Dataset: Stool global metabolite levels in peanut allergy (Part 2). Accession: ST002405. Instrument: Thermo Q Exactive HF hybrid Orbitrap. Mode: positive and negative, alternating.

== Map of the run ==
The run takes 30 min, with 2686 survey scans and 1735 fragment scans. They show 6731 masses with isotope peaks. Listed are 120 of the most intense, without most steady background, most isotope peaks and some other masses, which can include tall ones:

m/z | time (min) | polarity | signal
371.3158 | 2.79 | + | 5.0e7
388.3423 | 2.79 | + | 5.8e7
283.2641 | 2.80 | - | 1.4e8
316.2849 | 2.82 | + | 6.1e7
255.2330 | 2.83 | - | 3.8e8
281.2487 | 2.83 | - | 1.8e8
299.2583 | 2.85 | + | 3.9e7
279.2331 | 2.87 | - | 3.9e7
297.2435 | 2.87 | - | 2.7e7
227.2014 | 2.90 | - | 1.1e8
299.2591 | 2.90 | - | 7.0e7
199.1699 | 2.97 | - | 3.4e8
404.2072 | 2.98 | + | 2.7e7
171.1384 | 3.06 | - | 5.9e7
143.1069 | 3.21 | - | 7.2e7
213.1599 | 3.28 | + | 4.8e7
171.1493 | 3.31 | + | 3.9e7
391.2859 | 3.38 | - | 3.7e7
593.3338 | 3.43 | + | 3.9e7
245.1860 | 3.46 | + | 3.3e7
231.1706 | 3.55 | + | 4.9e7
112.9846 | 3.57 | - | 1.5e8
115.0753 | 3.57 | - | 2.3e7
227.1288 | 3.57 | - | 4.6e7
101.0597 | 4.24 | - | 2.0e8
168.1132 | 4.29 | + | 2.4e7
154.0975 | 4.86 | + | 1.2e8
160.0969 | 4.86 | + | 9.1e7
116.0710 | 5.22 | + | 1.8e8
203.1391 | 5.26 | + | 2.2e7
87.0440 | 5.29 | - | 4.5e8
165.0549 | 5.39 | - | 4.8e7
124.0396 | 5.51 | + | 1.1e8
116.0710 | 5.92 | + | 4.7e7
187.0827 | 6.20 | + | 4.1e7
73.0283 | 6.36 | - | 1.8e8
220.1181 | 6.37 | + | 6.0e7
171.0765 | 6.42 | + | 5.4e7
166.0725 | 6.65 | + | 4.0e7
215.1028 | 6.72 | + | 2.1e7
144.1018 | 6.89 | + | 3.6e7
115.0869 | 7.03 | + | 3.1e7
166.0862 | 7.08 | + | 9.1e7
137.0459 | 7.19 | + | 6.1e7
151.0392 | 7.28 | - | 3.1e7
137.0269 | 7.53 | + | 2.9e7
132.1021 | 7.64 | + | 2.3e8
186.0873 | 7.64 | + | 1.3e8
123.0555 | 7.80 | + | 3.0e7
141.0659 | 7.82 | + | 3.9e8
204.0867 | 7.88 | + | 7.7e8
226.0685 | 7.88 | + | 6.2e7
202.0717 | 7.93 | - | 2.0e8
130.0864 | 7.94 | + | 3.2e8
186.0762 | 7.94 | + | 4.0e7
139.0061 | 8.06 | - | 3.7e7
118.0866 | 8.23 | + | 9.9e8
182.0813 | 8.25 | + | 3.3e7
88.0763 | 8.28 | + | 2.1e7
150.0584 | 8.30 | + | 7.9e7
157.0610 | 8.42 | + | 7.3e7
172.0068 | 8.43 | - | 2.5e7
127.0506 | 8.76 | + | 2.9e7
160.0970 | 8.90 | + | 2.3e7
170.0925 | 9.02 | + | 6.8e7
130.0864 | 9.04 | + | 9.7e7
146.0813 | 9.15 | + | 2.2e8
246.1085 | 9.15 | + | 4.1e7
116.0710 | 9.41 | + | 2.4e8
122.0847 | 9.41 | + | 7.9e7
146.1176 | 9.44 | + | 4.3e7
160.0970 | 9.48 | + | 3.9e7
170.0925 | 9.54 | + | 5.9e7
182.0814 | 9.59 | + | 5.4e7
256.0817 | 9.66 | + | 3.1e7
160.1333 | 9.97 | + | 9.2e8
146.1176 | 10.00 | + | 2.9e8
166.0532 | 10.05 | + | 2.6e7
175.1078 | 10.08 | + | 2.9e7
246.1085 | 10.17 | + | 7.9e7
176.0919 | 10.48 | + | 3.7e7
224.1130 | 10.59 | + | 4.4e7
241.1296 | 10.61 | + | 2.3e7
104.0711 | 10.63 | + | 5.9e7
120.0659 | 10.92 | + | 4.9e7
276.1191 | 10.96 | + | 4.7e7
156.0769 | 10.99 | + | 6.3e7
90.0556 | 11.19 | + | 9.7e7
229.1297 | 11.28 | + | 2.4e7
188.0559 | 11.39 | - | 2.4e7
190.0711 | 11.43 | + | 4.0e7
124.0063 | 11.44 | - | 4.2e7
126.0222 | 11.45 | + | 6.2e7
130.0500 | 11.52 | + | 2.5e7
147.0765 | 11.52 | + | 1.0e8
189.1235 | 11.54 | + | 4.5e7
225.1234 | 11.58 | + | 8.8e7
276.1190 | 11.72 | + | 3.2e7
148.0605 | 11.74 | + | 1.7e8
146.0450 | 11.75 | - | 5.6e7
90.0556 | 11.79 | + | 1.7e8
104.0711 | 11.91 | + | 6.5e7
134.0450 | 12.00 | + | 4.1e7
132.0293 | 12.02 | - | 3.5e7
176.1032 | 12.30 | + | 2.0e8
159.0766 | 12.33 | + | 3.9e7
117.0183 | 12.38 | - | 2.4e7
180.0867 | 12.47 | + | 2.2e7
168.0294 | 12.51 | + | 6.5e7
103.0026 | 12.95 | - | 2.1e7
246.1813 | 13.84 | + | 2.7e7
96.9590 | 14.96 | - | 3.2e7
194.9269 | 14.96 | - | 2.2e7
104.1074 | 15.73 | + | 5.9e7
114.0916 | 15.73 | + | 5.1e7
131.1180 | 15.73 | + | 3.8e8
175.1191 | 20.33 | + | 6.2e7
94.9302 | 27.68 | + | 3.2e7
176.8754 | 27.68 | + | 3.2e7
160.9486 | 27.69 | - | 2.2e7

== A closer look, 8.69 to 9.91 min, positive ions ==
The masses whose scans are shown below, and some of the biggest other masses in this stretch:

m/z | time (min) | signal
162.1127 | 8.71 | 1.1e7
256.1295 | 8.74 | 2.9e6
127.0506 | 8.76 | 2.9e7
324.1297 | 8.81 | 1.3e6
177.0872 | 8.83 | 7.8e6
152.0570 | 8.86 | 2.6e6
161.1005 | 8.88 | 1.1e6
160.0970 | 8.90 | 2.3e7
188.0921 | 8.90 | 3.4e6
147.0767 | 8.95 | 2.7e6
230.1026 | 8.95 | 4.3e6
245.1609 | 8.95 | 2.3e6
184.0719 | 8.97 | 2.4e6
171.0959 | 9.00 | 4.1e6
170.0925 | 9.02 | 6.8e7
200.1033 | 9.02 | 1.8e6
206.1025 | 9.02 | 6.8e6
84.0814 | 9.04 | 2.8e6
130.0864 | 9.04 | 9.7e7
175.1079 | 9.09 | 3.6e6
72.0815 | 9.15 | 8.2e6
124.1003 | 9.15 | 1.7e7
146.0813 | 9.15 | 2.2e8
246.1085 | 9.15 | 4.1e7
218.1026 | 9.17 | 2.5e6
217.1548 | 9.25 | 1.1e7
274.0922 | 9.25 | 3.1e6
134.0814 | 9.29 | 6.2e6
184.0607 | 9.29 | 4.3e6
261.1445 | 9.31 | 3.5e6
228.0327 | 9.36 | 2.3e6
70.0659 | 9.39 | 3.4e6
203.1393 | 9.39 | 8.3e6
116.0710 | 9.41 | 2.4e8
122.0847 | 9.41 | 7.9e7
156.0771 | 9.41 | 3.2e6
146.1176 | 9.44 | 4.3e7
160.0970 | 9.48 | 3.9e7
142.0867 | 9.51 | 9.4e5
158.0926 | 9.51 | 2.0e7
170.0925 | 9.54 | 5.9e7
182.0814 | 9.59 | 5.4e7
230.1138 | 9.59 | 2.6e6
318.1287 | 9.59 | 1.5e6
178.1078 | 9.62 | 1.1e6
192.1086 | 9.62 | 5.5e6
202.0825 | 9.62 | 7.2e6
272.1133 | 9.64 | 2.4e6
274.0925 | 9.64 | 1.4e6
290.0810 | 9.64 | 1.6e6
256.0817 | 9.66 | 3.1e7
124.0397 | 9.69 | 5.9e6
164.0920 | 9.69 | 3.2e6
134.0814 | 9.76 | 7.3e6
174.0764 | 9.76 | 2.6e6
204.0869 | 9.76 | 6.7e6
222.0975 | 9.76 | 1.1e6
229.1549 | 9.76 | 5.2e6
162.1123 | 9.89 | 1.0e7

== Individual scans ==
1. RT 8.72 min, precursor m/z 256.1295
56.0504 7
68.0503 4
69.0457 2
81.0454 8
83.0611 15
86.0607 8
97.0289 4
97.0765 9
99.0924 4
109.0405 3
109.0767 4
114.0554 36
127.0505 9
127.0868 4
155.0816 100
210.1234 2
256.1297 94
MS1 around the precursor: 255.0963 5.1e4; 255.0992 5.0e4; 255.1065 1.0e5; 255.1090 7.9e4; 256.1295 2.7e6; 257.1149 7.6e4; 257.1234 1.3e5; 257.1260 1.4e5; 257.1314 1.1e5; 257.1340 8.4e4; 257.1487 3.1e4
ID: Ion formula C11H18N3O4+; adduct and structure open. (p = 0.96). Likely class: Carboxylic acids and derivatives.
Peak formulas, by exact mass:
  56.0504: C3H6N+
  81.0454: C4H5N2+
  83.0611: C4H7N2+
  86.0607: C4H8NO+
  97.0289: C5H5O2+
  97.0765: C5H9N2+
  99.0924: C5H11N2+
  109.0767: C6H9N2+
  114.0554: C5H8NO2+
  127.0505: C5H7N2O2+
  127.0868: C6H11N2O+
  155.0816: C7H11N2O2+
  256.1297: precursor

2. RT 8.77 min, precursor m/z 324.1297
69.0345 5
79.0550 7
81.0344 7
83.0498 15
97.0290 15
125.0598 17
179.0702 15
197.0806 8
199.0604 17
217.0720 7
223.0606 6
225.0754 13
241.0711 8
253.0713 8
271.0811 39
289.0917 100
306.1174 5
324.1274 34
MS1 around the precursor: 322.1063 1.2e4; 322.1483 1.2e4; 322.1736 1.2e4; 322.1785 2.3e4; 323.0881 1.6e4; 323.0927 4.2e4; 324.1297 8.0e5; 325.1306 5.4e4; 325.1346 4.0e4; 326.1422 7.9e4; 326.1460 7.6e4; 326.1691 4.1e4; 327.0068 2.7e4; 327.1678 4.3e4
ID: Ion C12H22NO9+, likely [M+NH4]+ of C12H18O9; structure open. (p = 0.98).
Peak formulas, by exact mass:
  69.0345: C4H5O+
  79.0550: C6H7+
  81.0344: C5H5O+
  83.0498: C5H7O+
  97.0290: C5H5O2+
  125.0598: C7H9O2+
  179.0702: C10H11O3+
  197.0806: C10H13O4+
  199.0604: C9H11O5+
  217.0720: C9H13O6+
  223.0606: C11H11O5+
  225.0754: C11H13O5+
  241.0711: C11H13O6+
  253.0713: C12H13O6+
  271.0811: C12H15O7+
  289.0917: C12H17O8+
  306.1174: C12H20NO8+
  324.1274: precursor

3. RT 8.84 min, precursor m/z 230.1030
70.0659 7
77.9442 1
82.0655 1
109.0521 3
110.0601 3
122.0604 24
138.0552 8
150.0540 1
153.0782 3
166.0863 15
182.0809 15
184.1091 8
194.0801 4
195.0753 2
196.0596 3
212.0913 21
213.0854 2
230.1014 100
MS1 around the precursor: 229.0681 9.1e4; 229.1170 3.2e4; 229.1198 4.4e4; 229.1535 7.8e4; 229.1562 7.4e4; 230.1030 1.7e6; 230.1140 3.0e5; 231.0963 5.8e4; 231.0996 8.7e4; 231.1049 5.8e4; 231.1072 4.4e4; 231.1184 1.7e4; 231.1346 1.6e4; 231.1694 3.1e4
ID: Ion formula C10H16NO5+; adduct and structure open. (p = 0.98).
Peak formulas, by exact mass:
  70.0659: C4H8N+
  109.0521: C6H7NO+•
  110.0601: C6H8NO+
  122.0604: C7H8NO+
  138.0552: C7H8NO2+
  153.0782: C8H11NO2+•
  166.0863: C9H12NO2+
  182.0809: C9H12NO3+
  212.0913: C10H14NO4+
  230.1014: precursor

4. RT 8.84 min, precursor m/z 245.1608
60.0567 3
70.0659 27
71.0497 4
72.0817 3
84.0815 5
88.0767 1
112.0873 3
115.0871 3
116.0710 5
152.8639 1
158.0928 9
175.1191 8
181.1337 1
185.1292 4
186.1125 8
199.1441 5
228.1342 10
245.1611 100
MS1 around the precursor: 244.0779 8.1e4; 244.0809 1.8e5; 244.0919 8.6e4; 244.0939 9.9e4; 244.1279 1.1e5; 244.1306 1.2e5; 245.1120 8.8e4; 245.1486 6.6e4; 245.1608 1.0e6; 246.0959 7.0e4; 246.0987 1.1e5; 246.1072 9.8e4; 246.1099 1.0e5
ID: [M+H]+ of C10H20N4O3. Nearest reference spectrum C4:0 N-Acyl Arginine, C(CCC(NC(=O)CCC)C(=O)O)N=C(N)N; the fit is partial, so an isomer is as likely.
Peak formulas, by exact mass:
  70.0659: C4H8N+
  71.0497: C4H7O+
  72.0817: C4H10N+
  88.0767: C4H10NO+
  112.0873: C5H10N3+
  115.0871: C5H11N2O+
  116.0710: C5H10NO2+
  158.0928: C6H12N3O2+
  175.1191: C6H15N4O2+
  185.1292: C9H17N2O2+
  186.1125: C9H16NO3+
  228.1342: C10H18N3O3+
  245.1611: precursor

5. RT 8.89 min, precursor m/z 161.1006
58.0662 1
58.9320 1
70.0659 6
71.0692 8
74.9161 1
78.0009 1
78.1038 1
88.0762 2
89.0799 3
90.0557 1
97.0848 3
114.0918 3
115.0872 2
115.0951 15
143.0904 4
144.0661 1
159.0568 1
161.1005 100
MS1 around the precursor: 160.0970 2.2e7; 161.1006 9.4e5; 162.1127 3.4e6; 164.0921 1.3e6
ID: Ion formula C7H14NO3+; adduct and structure open. The selected precursor is its M+1 isotope peak.

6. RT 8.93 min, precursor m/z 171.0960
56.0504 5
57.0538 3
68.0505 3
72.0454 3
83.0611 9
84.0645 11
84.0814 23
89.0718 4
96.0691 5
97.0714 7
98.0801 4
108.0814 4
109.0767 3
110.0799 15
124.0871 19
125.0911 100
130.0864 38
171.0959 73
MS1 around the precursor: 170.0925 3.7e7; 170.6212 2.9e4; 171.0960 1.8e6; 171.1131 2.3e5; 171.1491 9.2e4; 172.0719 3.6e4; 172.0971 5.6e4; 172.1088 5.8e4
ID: Ion formula C7H12N3O2+; adduct and structure open. The selected precursor is its M+1 isotope peak.

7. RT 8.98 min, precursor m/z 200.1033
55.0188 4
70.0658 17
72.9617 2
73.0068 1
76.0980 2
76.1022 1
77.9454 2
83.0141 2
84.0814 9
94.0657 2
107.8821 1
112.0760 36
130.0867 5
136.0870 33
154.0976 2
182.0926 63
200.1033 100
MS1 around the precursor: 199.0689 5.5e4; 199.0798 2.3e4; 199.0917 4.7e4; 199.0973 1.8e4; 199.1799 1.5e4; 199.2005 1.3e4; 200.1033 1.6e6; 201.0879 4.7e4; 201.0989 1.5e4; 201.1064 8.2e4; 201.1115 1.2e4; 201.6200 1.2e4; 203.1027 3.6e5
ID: Ion formula C8H14N3O3+; adduct and structure open. (p = 0.99). Likely class: Carboxylic acids and derivatives.
Peak formulas, by exact mass:
  55.0188: C3H3O+
  70.0658: C4H8N+
  84.0814: C5H10N+
  112.0760: C6H10NO+
  130.0867: C6H12NO2+
  136.0870: C7H10N3+
  182.0926: C8H12N3O2+
  200.1033: precursor

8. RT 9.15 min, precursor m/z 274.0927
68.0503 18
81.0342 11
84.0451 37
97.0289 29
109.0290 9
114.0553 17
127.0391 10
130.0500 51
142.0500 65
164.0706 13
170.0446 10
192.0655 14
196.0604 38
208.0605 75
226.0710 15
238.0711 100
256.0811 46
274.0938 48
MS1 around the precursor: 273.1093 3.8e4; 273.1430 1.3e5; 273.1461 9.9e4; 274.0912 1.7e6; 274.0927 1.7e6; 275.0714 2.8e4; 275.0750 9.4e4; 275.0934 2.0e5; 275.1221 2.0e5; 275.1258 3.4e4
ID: Ion formula C11H16NO7+; adduct and structure open. (p = 0.99).
Peak formulas, by exact mass:
  68.0503: C4H6N+
  81.0342: C5H5O+
  84.0451: C4H6NO+
  97.0289: C5H5O2+
  109.0290: C6H5O2+
  114.0553: C5H8NO2+
  127.0391: C6H7O3+
  130.0500: C5H8NO3+
  142.0500: C6H8NO3+
  164.0706: C9H10NO2+
  170.0446: C7H8NO4+
  192.0655: C10H10NO3+
  196.0604: C9H10NO4+
  208.0605: C10H10NO4+
  226.0710: C10H12NO5+
  238.0711: C11H12NO5+
  256.0811: C11H14NO6+
  274.0938: precursor

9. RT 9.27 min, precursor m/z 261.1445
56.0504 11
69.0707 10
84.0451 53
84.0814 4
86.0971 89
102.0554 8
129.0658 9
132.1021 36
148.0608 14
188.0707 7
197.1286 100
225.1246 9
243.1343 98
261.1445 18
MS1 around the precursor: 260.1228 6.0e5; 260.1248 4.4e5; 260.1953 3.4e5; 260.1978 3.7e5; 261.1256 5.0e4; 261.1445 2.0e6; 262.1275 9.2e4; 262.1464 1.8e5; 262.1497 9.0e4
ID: Ion C11H21N2O5+, likely [M+H]+ of C11H20N2O5; structure open. (p = 0.97). Likely class: Carboxylic acids and derivatives.
Peak formulas, by exact mass:
  56.0504: C3H6N+
  69.0707: C5H9+
  84.0451: C4H6NO+
  84.0814: C5H10N+
  86.0971: C5H12N+
  102.0554: C4H8NO2+
  129.0658: C5H9N2O2+
  132.1021: C6H14NO2+
  148.0608: C5H10NO4+
  197.1286: C10H17N2O2+
  225.1246: C11H17N2O3+
  243.1343: C11H19N2O4+
  261.1445: precursor
Structure candidates for C11H20N2O5 [M+H]+, most likely first:
  glutamylisoleucine, CCC(C)C(NC(=O)C(N)CCC(=O)O)C(=O)O 43%
  Glu-Leu, CC(C)CC(NC(=O)C(N)CCC(=O)O)C(=O)O 3%
  gamma-Glu-Ile, CCC(C)C(NC(=O)CCC(N)C(=O)O)C(=O)O 3%
  other 51%

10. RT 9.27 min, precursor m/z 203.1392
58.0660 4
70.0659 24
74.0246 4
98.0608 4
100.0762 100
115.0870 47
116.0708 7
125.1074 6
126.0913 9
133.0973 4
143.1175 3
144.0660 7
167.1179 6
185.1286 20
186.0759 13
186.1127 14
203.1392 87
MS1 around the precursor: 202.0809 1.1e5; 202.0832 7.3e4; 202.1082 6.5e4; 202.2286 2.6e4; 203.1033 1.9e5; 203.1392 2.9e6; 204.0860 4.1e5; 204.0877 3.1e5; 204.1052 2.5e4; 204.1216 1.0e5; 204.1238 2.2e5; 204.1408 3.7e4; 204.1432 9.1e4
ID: Ion C9H19N2O3+, likely [M+H]+ of C9H18N2O3; structure open. (p = 0.78). Likely class: Carboxylic acids and derivatives.
Peak formulas, by exact mass:
  70.0659: C4H8N+
  100.0762: C5H10NO+
  115.0870: C5H11N2O+
  116.0708: C5H10NO2+
  125.1074: C7H13N2+
  126.0913: C7H12NO+
  133.0973: C5H13N2O2+
  144.0660: C6H10NO3+
  167.1179: C9H15N2O+
  185.1286: C9H17N2O2+
  186.1127: C9H16NO3+
  203.1392: precursor

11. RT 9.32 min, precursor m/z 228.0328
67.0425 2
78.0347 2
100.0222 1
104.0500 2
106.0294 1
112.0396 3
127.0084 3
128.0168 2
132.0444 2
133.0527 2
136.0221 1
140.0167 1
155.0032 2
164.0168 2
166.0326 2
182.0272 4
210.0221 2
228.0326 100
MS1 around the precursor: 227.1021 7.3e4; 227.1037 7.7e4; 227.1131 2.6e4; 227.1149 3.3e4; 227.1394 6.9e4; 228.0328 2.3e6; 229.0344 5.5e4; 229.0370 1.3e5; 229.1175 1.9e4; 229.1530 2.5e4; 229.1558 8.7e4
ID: Ion C9H10NO4S+, likely [M+H]+ of C9H9NO4S; structure open. (p = 0.73).
Peak formulas, by exact mass:
  78.0347: C5H4N+
  100.0222: C4H6NS+
  104.0500: C7H6N+
  106.0294: C6H4NO+
  112.0396: C5H6NO2+
  127.0084: C5H5NOS+•
  128.0168: C5H6NOS+
  132.0444: C8H6NO+
  133.0527: C8H7NO+•
  136.0221: C7H6NS+
  140.0167: C6H6NOS+
  155.0032: C6H5NO2S+•
  164.0168: C8H6NOS+
  166.0326: C8H8NOS+
  182.0272: C8H8NO2S+
  210.0221: C9H8NO3S+
  228.0326: precursor

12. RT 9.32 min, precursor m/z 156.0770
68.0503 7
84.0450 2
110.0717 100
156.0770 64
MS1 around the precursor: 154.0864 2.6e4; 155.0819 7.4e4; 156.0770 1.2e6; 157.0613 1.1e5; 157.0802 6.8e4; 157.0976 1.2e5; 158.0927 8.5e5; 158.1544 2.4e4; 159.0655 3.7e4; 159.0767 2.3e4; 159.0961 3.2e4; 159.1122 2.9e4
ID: Ion C6H10N3O2+, likely [M+H]+ of C6H9N3O2; structure open. (p = 0.90).
Peak formulas, by exact mass:
  68.0503: C4H6N+
  110.0717: C5H8N3+
  156.0770: precursor
Structure candidates for C6H9N3O2 [M+H]+, most likely first:
  histidine, NC(Cc1c[nH]cn1)C(=O)O 7%
  Cc1ncc(N)n1CC(=O)O (in silico) 6%
  3-(1-Pyrazolyl)-alanine, NC(Cn1cccn1)C(=O)O 5%
  other 82%

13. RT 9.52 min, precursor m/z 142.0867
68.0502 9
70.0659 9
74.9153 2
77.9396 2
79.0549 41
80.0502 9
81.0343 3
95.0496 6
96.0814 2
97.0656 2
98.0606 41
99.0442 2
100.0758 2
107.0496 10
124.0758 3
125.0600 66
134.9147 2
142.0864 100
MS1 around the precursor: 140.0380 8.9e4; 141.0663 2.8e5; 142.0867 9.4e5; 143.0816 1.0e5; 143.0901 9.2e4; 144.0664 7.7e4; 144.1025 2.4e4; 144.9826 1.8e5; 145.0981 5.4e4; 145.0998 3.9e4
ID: Ion formula C7H12NO2+; adduct and structure open. (p = 0.91).
Peak formulas, by exact mass:
  68.0502: C4H6N+
  70.0659: C4H8N+
  79.0549: C6H7+
  80.0502: C5H6N+
  81.0343: C5H5O+
  95.0496: C6H7O+
  98.0606: C5H8NO+
  107.0496: C7H7O+
  124.0758: C7H10NO+
  125.0600: C7H9O2+
  142.0864: precursor

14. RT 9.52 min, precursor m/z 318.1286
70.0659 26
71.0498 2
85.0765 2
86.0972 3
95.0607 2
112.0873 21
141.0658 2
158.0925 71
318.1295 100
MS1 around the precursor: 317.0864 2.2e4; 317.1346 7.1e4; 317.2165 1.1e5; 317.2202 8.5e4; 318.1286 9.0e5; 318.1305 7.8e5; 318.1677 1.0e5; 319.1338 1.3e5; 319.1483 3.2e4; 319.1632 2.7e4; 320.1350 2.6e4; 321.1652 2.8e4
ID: Fragments with one fitting formula: 158.0925 C6H12N3O2+, 70.0659 C4H8N+. Possible markers: 70.0659 (proline immonium). Ranked ion formulas (unconfirmed): C12H20N3O7+, score 0.28; C16H20N3O2S+, score 0.12. The spectrum may be mixed.

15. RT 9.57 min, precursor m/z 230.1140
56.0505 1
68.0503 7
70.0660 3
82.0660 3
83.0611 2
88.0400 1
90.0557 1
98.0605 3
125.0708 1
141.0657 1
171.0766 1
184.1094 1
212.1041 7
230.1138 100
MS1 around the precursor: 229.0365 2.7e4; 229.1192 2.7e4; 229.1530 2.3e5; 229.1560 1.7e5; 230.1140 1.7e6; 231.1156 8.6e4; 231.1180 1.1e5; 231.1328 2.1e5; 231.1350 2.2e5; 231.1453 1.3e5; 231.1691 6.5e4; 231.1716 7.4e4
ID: Ion formula C9H16N3O4+; adduct and structure open. (p = 0.99).
Peak formulas, by exact mass:
  56.0505: C3H6N+
  68.0503: C4H6N+
  70.0660: C4H8N+
  82.0660: C5H8N+
  83.0611: C4H7N2+
  88.0400: C3H6NO2+
  90.0557: C3H8NO2+
  98.0605: C5H8NO+
  125.0708: C6H9N2O+
  141.0657: C6H9N2O2+
  171.0766: C7H11N2O3+
  184.1094: C8H14N3O2+
  212.1041: C9H14N3O3+
  230.1138: precursor

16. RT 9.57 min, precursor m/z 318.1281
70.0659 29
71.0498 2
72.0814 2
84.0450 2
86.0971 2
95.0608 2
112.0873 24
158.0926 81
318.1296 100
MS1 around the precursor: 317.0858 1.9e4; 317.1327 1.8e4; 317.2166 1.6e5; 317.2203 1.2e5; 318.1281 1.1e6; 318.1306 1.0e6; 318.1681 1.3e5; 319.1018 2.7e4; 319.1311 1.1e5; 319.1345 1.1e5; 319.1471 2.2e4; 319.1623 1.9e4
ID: Fragments with one fitting formula: 158.0926 C6H12N3O2+, 70.0659 C4H8N+. Possible markers: 70.0659 (proline immonium). Ranked ion formulas (unconfirmed): C12H20N3O7+, score 0.20. The spectrum may be mixed.

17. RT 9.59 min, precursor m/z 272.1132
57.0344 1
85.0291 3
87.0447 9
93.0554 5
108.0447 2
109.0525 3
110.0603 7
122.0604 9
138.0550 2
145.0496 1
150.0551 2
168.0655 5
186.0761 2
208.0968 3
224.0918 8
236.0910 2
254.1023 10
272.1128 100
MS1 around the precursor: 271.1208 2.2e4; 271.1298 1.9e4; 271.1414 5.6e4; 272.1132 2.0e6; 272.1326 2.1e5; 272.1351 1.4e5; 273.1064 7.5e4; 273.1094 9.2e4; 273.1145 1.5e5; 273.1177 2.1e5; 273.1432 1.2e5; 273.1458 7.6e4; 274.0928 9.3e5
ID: Tentative composition C12H18NO6+. (p = 0.71).
Peak formulas, by exact mass:
  57.0344: C3H5O+
  85.0291: C4H5O2+
  87.0447: C4H7O2+
  93.0554: C3H9O3+
  108.0447: C6H6NO+
  109.0525: C6H7NO+•
  110.0603: C6H8NO+
  122.0604: C7H8NO+
  138.0550: C7H8NO2+
  145.0496: C6H9O4+
  150.0551: C8H8NO2+
  168.0655: C8H10NO3+
  186.0761: C8H12NO4+
  208.0968: C11H14NO3+
  224.0918: C11H14NO4+
  236.0910: C12H14NO4+
  254.1023: C12H16NO5+
  272.1128: precursor

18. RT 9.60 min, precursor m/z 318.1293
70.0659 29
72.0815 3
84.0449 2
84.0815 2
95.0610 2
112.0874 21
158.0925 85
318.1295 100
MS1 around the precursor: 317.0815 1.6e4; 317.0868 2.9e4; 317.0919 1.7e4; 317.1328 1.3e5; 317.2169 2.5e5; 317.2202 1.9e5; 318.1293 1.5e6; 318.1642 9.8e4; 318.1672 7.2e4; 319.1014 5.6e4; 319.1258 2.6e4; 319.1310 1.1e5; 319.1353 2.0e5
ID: Tentative composition C12H20N3O7+. The call may need more than this one scan. (p = 0.53).
Peak formulas, by exact mass:
  70.0659: C4H8N+
  112.0874: C5H10N3+
  158.0925: C6H12N3O2+
  318.1295: precursor

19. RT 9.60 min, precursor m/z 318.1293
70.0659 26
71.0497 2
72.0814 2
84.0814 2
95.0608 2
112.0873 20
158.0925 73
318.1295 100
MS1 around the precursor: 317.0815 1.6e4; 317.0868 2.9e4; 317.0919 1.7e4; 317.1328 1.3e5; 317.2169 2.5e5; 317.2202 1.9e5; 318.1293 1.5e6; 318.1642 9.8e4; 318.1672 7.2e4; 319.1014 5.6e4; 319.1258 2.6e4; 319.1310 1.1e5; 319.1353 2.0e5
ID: Tentative composition C12H20N3O7+. The call may need more than this one scan. (p = 0.57).
Peak formulas, by exact mass:
  70.0659: C4H8N+
  112.0873: C5H10N3+
  158.0925: C6H12N3O2+
  318.1295: precursor

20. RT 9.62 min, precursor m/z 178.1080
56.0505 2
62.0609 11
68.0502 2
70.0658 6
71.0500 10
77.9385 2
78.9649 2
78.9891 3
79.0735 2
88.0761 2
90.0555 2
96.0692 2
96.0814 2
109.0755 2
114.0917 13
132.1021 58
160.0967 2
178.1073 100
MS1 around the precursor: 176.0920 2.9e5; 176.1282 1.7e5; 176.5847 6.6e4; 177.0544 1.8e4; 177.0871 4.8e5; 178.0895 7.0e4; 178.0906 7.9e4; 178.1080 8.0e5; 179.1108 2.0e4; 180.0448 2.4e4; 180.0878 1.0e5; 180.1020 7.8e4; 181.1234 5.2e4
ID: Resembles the [M+H]+ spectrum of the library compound (CC(NCC(O)C(O)CO)C(=O)O, m/z 194.1023); the precursor differs by -O. Ion C7H16NO4+, neutral C7H15NO4. The scaffold is a hypothesis.
Peak formulas, by exact mass:
  56.0505: C3H6N+
  70.0658: C4H8N+
  71.0500: C4H7O+
  88.0761: C4H10NO+
  90.0555: C3H8NO2+
  96.0814: C6H10N+
  114.0917: C6H12NO+
  132.1021: C6H14NO2+
  160.0967: C7H14NO3+
  178.1073: precursor

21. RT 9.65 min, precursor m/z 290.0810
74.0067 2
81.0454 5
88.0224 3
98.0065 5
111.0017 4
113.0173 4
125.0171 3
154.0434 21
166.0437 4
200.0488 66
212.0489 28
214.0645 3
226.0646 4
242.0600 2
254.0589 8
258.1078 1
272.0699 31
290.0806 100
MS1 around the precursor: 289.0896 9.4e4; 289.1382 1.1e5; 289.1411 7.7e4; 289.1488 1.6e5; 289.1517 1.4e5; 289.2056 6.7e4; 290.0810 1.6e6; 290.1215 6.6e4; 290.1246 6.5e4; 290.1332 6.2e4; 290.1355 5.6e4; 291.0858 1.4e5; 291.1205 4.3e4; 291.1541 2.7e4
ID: Tentative composition C10H16N3O5S+. (p = 0.53).
Peak formulas, by exact mass:
  81.0454: C4H5N2+
  88.0224: C3H6NS+
  98.0065: C4H4NS+
  111.0017: C4H3N2S+
  113.0173: C4H5N2S+
  154.0434: C6H8N3S+
  166.0437: C7H8N3S+
  200.0488: C7H10N3O2S+
  212.0489: C8H10N3O2S+
  214.0645: C8H12N3O2S+
  226.0646: C9H12N3O2S+
  254.0589: C10H12N3O3S+
  272.0699: C10H14N3O4S+
  290.0806: precursor

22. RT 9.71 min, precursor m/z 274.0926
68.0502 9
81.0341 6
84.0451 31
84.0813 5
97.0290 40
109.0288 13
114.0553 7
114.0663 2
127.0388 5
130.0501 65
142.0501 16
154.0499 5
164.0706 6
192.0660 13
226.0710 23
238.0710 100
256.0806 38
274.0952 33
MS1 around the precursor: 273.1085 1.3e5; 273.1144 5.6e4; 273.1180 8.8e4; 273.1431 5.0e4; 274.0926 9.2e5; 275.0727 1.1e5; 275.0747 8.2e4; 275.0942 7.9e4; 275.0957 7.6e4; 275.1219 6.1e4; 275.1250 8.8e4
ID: Ion formula C11H16NO7+; adduct and structure open. (p = 0.99). Likely class: Carboxylic acids and derivatives.
Peak formulas, by exact mass:
  68.0502: C4H6N+
  81.0341: C5H5O+
  84.0451: C4H6NO+
  84.0813: C5H10N+
  97.0290: C5H5O2+
  109.0288: C6H5O2+
  114.0553: C5H8NO2+
  127.0388: C6H7O3+
  130.0501: C5H8NO3+
  142.0501: C6H8NO3+
  154.0499: C7H8NO3+
  164.0706: C9H10NO2+
  192.0660: C10H10NO3+
  226.0710: C10H12NO5+
  238.0710: C11H12NO5+
  274.0952: precursor
Structure candidates for C11H17NO8 [M+H-H2O]+, most likely first:
  N-Fructosyl pyroglutamate, O=C(O)C1CCC(=O)N1CC1(O)OC(CO)C(O)C1O 12%
  O=C(O)C1CCC(=O)N1CC1(O)OCC(O)C(O)C1O 7%
  O=C(CN1C(=O)CCC1C(=O)O)C(O)C(O)C(O)CO 4%
  other 77%

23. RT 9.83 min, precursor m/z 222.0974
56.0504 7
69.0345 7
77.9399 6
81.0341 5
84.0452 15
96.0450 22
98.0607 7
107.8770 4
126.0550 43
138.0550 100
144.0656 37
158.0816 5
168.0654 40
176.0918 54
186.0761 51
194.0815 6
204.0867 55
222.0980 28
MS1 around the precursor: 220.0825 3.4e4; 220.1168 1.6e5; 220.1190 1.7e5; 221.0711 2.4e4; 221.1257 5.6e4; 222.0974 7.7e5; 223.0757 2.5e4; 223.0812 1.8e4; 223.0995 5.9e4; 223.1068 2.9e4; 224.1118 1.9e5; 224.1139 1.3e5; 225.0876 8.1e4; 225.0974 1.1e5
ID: [M+H]+ of C8H15NO6; probably N-acetylglucosamine, CC(=O)NC1C(O)OC(CO)C(O)C1O or a near isomer. (p = 0.73). Likely class: Organooxygen compounds.
Peak formulas, by exact mass:
  56.0504: C3H6N+
  69.0345: C4H5O+
  81.0341: C5H5O+
  84.0452: C4H6NO+
  96.0450: C5H6NO+
  98.0607: C5H8NO+
  126.0550: C6H8NO2+
  138.0550: C7H8NO2+
  144.0656: C6H10NO3+
  158.0816: C7H12NO3+
  168.0654: C8H10NO3+
  176.0918: C7H14NO4+
  186.0761: C8H12NO4+
  204.0867: C8H14NO5+
  222.0980: precursor

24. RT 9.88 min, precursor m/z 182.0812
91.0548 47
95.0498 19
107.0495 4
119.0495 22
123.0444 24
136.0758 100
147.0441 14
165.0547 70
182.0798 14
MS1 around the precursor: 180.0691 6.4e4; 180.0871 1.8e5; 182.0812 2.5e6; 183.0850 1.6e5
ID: [M+H]+ of C9H11NO3: Tyrosine, NC(Cc1ccc(O)cc1)C(=O)O. (p = 0.90).
Peak formulas, by exact mass:
  91.0548: C7H7+ benzyl/tropylium
  95.0498: C6H7O+ (*c1ccc(O)cc1)
  119.0495: C8H7O+
  123.0444: C7H7O2+
  136.0758: C8H10NO+ tyrosine immonium
  147.0441: C9H7O2+
  165.0547: C9H9O3+
  182.0798: precursor
Structure candidates for C9H11NO3 [M+H]+, most likely first:
  Tyrosine, NC(Cc1ccc(O)cc1)C(=O)O 90%
  other 10%

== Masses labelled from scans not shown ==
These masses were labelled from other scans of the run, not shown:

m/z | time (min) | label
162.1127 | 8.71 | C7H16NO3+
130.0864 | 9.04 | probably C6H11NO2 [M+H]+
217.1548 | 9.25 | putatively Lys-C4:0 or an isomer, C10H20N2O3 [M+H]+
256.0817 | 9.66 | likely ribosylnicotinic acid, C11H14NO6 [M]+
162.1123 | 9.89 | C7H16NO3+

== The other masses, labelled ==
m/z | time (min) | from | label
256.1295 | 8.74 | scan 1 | C11H18N3O4+
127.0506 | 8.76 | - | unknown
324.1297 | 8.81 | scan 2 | probably C12H18O9 [M+NH4]+
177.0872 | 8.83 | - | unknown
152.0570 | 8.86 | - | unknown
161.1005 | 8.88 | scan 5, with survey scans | probably an isotope peak of 160.0970
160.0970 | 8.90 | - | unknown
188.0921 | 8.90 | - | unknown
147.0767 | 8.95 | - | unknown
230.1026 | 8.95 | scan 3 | C10H16NO5+
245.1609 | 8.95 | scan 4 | tentatively C4:0 N-Acyl Arginine or an isomer, C10H20N4O3 [M+H]+
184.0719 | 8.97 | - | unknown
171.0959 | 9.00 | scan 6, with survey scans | probably an isotope peak of 170.0925
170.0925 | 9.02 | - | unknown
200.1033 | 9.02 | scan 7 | C8H14N3O3+
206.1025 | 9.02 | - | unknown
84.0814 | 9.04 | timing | probably an in-source fragment of the molecule that gives 200.1033 (C8H14N3O3+)
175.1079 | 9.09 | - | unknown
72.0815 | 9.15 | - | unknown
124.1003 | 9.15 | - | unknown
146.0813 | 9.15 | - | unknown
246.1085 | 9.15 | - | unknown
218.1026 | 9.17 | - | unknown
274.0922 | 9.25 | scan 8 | C11H16NO7+
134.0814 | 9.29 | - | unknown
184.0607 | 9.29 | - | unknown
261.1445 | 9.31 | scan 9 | probably C11H20N2O5 [M+H]+
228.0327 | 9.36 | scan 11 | probably C9H9NO4S [M+H]+
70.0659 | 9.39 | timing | probably an in-source fragment of the molecule that gives 203.1393 (C9H18N2O3)
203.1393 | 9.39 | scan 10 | probably C9H18N2O3 [M+H]+
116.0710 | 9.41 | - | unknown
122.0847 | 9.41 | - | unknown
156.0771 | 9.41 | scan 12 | probably C6H9N3O2 [M+H]+
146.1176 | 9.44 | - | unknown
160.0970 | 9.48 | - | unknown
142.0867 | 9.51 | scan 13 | C7H12NO2+
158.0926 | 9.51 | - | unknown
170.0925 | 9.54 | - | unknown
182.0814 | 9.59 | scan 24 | Tyrosine, C9H11NO3 [M+H]+
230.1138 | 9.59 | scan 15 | C9H16N3O4+
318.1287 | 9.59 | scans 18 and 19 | tentatively C12H20N3O7+
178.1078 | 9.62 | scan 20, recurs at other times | probably C7H15NO4 [M+H]+ (perhaps background, or a peak's tail)
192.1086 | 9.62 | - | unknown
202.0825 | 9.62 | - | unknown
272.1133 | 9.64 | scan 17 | tentatively C12H18NO6+
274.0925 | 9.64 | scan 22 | C11H16NO7+
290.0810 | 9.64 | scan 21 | tentatively C10H16N3O5S+
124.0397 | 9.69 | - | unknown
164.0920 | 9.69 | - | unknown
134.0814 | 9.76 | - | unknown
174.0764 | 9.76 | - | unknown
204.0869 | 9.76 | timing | probably [M+H-H2O]+ of the molecule that gives 222.0975 (likely N-acetylglucosamine or an isomer)
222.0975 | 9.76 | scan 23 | likely N-acetylglucosamine or an isomer, C8H15NO6 [M+H]+
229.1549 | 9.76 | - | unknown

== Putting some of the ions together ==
- At 9.39 min, 2 masses probably come from one molecule, C9H18N2O3: 203.1393 [M+H]+ and 70.0659 fragment.
- At 9.76 min, 2 masses probably come from one molecule, likely N-acetylglucosamine or an isomer (C8H15NO6): 222.0975 [M+H]+ and 204.0869 [M+H-H2O]+.